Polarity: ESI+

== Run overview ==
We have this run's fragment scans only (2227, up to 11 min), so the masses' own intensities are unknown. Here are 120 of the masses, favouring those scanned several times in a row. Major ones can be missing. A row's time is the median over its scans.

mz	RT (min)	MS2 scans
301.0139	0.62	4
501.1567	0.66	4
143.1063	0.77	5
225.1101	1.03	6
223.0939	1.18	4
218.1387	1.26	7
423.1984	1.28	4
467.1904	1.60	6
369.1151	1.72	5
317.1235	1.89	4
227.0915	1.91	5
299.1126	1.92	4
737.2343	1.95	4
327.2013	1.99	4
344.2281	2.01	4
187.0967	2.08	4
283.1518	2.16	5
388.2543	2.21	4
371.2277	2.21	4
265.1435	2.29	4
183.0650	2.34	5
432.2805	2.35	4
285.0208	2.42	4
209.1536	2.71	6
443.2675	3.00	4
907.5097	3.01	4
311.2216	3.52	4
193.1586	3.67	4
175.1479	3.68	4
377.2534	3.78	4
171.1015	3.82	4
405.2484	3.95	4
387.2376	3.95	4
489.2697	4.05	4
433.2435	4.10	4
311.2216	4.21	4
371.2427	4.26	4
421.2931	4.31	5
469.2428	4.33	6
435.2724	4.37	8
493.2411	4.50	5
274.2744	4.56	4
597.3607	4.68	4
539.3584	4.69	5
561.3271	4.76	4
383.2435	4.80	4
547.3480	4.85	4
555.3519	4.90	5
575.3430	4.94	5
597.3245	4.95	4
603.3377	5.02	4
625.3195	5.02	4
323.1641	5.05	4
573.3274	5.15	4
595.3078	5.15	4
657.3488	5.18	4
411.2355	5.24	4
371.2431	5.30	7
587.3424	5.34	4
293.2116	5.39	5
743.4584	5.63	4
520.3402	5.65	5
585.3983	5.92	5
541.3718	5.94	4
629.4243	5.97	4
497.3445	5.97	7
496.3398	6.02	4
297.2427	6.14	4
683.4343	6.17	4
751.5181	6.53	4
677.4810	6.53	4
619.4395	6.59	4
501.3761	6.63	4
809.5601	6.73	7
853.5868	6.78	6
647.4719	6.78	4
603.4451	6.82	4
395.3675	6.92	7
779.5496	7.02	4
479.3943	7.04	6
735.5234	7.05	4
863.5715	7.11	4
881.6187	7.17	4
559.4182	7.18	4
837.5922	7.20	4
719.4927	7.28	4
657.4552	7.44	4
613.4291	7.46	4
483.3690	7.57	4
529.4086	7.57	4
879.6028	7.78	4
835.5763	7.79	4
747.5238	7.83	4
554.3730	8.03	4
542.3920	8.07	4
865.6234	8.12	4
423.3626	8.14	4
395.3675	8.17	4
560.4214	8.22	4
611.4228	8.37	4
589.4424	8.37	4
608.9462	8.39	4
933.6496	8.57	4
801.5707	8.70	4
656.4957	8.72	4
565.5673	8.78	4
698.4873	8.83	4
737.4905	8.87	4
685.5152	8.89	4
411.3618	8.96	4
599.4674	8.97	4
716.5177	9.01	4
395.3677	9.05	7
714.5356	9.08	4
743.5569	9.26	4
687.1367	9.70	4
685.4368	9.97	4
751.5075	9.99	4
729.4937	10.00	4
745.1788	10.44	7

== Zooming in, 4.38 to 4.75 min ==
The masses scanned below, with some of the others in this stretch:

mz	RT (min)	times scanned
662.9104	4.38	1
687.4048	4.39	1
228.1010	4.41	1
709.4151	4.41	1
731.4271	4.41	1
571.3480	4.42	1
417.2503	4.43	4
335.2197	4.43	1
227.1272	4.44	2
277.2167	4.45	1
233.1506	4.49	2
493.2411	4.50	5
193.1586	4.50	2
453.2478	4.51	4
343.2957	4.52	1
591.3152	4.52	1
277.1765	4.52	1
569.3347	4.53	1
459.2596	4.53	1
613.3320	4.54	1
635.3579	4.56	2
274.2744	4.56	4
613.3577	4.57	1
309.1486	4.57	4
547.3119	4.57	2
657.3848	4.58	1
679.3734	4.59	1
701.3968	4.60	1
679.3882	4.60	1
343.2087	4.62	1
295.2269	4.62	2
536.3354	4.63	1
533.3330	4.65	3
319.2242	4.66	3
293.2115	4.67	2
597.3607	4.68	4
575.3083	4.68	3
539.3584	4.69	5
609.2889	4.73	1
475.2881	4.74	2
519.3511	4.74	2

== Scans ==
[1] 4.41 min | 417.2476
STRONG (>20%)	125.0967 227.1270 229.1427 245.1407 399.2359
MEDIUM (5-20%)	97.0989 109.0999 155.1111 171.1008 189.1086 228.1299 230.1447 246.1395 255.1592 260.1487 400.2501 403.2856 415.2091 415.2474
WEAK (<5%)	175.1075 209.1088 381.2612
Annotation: Ion formula probably C21H37O8+. Another ion of the same compound would help confirm this. Confidence 0.61.
Fragment ions: 125.0967 = C8H13O+ | 171.1008 = C9H15O3+ | 227.1270 = C12H19O4+ | 229.1427 = C12H21O4+ | 255.1592 = C14H23O4+ | 399.2359 = C21H35O7+ (H2O lost)

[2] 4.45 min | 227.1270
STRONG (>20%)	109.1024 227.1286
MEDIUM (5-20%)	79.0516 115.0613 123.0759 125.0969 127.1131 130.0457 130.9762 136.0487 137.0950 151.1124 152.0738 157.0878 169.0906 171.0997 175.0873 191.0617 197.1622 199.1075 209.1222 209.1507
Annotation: Ion formula probably C12H19O4+. May be an in-source fragment.

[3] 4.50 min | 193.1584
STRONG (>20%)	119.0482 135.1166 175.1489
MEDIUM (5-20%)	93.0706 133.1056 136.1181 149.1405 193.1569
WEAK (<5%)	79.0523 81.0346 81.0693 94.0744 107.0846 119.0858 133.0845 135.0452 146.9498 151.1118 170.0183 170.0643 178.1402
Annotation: Ion C13H21O+, likely [M+H]+ of C13H20O; structure open. This scan alone may not settle the call. Confidence 0.75.
Candidates for C13H20O [M+H]+, with the chance of each: 0.08 1-(3-methyl-6-prop-1-en-2-ylcyclohex-2-en-1-yl)propan-2-one, C=C(C)C1CCC(C)=CC1CC(C)=O | 0.07 CC(=O)CCC1=C(C)C=CCC1(C)C | 0.85 something else
Fragment ions: 93.0706 = C7H9+ | 107.0846 = C8H11+ (C5H10O lost) | 119.0858 = C9H11+ (C4H10O lost) | 135.1166 = C10H15+ (C3H6O lost) | 151.1118 = C10H15O+ (C3H6 lost) | 193.1569 = C13H21O+ (precursor)

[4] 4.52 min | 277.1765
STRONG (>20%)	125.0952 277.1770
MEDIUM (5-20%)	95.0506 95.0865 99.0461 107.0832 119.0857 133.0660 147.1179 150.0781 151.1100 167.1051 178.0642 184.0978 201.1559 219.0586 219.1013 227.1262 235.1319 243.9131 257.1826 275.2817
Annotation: Ion formula probably C15H26NaO3+. This scan alone may not settle the call.

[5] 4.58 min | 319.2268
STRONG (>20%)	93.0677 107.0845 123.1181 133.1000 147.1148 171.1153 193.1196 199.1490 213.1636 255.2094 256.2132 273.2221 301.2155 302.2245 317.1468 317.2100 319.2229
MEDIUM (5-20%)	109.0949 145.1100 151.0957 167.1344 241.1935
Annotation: Precursor loses H2O to 301.2155, CH2O2 + H2O to 255.2094.

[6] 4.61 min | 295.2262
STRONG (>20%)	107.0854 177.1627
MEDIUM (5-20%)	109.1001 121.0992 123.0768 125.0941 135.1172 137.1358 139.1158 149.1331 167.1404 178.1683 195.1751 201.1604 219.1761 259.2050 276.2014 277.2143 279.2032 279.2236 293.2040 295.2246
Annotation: Ion formula probably C18H31O3+. This scan alone may not settle the call. Confidence 0.81.
Fragment ions: 107.0854 = C8H11+ | 109.1001 = C8H13+ | 135.1172 = C10H15+ | 149.1331 = C11H17+ | 177.1627 = C13H21+ | 259.2050 = C18H27O+ (2 H2O lost) | 295.2246 = C18H31O3+ (precursor)

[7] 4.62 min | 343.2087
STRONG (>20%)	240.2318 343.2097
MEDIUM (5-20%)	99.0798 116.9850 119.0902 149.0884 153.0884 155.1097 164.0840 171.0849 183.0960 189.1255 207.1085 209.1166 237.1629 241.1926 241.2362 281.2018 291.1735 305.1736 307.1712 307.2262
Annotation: Ion formula probably C16H32NaO6+. Another ion of the same compound would help confirm this.

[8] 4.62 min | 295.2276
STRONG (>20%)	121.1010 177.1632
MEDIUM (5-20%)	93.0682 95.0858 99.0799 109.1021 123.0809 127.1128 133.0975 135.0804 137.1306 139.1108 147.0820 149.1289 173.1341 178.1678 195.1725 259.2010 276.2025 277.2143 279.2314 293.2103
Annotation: Ion C18H31O3+, likely [M+H]+ of C18H30O3; structure open. Confidence 0.82.
Fragment ions: 95.0858 = C7H11+ | 99.0799 = C6H11O+ | 121.1010 = C9H13+ | 123.0809 = C8H11O+ | 135.0804 = C9H11O+ | 139.1108 = C9H15O+ | 177.1632 = C13H21+

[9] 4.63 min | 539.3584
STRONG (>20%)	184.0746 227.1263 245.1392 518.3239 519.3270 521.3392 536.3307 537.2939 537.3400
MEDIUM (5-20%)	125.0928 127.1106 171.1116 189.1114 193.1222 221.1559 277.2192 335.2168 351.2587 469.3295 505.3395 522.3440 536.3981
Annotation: No annotation.

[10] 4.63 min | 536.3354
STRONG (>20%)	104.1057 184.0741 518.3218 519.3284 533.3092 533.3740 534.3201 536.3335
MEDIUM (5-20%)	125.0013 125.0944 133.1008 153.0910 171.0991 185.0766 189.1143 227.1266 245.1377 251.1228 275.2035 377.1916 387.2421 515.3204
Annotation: Ion formula probably C26H51NO8P+.

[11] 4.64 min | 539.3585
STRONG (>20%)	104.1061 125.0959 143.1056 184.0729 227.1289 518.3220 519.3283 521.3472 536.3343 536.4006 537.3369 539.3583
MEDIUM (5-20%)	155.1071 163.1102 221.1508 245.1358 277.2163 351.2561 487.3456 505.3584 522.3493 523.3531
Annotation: Precursor loses H2O to 521.3472. By mass alone: 125.0959 C8H13O+, 104.1061 C5H14NO+.

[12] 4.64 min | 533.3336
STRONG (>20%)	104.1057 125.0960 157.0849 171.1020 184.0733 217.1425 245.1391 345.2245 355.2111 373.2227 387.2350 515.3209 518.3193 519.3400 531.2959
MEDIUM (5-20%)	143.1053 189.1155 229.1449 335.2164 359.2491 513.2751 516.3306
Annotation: Candidate ion formulas, none certain: C28H45N4O6+ 0.20. Precursor loses H2O to 515.3209. By mass alone: 125.0960 C8H13O+.

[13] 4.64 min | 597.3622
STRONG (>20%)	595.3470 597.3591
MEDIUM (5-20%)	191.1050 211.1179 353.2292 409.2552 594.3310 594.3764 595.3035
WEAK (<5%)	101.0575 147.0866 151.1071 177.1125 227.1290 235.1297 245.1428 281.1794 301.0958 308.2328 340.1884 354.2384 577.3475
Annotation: By mass alone: 151.1071 C5H15N2O3+.

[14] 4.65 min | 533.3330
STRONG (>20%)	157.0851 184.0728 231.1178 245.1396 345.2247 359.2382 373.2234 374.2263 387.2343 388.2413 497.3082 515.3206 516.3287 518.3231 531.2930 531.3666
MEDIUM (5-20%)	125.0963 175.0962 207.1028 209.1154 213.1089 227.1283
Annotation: Precursor loses H2O to 515.3206. By mass alone: 125.0963 C8H13O+.

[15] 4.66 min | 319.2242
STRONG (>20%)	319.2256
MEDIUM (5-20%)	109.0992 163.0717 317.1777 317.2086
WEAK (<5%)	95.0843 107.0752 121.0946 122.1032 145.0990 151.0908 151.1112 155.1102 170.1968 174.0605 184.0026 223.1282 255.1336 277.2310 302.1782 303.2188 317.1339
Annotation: By mass alone: 151.1112 C10H15O+.

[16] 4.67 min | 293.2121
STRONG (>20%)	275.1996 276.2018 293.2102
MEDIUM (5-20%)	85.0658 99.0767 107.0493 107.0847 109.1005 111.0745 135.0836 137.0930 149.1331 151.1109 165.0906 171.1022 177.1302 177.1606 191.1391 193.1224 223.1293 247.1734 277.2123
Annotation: Ion formula probably C18H29O3+. Confidence 0.76.
Fragment ions: 107.0493 = C7H7O+ | 107.0847 = C8H11+ | 109.1005 = C8H13+ | 149.1331 = C11H17+ | 151.1109 = C10H15O+ | 165.0906 = C10H13O2+ | 193.1224 = C12H17O2+ | 275.1996 = C18H27O2+ (H2O lost) | 293.2102 = C18H29O3+ (precursor)

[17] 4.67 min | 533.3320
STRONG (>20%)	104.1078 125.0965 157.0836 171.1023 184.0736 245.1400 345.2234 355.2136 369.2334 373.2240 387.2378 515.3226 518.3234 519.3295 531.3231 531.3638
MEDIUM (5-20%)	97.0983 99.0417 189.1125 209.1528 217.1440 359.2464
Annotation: Not annotated.

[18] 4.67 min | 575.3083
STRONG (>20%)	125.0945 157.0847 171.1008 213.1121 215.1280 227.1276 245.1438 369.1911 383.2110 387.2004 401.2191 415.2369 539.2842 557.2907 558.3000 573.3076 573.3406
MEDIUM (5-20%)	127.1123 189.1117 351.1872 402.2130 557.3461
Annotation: Ion formula probably C28H47O12+. This scan alone may not settle the call.

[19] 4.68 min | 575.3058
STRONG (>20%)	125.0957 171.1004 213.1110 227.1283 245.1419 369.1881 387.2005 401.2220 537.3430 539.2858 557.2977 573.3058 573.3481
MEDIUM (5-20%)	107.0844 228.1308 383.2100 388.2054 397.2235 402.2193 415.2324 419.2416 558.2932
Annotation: Ion formula probably C28H47O12+. This scan alone may not settle the call.

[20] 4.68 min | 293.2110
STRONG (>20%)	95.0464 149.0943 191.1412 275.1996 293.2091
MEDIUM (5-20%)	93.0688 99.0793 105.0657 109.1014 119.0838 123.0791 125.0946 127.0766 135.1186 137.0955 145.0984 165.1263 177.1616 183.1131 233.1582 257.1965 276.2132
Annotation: Composition C18H29O3+; not identified further.

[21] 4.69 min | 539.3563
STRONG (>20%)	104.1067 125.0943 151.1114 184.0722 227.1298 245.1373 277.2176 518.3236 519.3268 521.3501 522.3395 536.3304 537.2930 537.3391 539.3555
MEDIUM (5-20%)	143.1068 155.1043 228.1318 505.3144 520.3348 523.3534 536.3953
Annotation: By mass alone: 151.1114 C10H15O+, 143.1068 C8H15O2+, 104.1067 C5H14NO+.

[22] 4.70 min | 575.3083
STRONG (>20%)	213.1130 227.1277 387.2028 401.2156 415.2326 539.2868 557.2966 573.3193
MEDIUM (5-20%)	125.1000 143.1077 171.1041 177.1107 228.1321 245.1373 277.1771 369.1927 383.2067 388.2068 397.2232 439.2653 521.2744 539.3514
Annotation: Candidate ion formulas, none certain: C29H43N4O8+ 0.10. Precursor loses H2O to 557.2966, 2 H2O to 539.2868, 3 H2O to 521.2744.

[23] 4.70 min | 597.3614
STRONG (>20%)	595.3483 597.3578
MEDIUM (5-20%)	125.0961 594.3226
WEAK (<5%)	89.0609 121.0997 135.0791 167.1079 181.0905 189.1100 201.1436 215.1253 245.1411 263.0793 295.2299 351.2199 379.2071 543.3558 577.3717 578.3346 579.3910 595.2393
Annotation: By mass alone: 125.0961 C8H13O+.

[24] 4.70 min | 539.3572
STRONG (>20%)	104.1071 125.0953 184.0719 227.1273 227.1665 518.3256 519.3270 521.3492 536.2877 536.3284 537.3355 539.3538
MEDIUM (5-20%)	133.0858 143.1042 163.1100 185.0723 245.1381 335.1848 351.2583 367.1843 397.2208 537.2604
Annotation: By mass alone: 133.0858 C6H13O3+, 104.1071 C5H14NO+.

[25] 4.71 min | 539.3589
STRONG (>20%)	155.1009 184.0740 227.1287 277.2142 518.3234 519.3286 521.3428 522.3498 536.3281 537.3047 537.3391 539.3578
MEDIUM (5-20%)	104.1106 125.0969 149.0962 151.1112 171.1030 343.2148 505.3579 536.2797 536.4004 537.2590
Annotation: By mass alone: 151.1112 C10H15O+, 149.0962 C10H13O+.

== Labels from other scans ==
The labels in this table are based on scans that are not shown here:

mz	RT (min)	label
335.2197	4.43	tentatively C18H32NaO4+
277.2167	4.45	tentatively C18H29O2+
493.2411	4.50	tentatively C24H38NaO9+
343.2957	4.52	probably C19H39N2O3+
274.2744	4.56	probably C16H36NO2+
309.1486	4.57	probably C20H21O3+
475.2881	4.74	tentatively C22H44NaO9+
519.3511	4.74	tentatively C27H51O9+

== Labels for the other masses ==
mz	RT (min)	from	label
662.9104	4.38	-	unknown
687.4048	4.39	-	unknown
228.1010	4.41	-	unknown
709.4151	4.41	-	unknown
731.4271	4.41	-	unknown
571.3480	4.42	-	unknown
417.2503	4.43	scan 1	tentatively C21H37O8+
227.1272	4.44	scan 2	tentatively C12H19O4+
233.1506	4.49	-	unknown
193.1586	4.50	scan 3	probably C13H20O [M+H]+
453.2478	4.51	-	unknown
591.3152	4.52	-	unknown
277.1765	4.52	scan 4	tentatively C15H26NaO3+
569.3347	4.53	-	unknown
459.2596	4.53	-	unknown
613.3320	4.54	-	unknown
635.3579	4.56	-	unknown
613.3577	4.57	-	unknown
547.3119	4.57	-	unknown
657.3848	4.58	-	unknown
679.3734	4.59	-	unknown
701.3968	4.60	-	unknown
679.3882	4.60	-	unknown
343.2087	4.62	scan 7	tentatively C16H32NaO6+
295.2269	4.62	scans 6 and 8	probably C18H30O3 [M+H]+
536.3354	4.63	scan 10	tentatively C26H51NO8P+
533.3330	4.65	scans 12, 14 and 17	unknown
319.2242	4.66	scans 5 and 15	unknown
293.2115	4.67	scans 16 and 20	tentatively C18H29O3+
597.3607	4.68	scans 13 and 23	unknown
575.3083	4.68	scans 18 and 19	tentatively C28H47O12+
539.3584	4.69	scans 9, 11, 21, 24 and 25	unknown
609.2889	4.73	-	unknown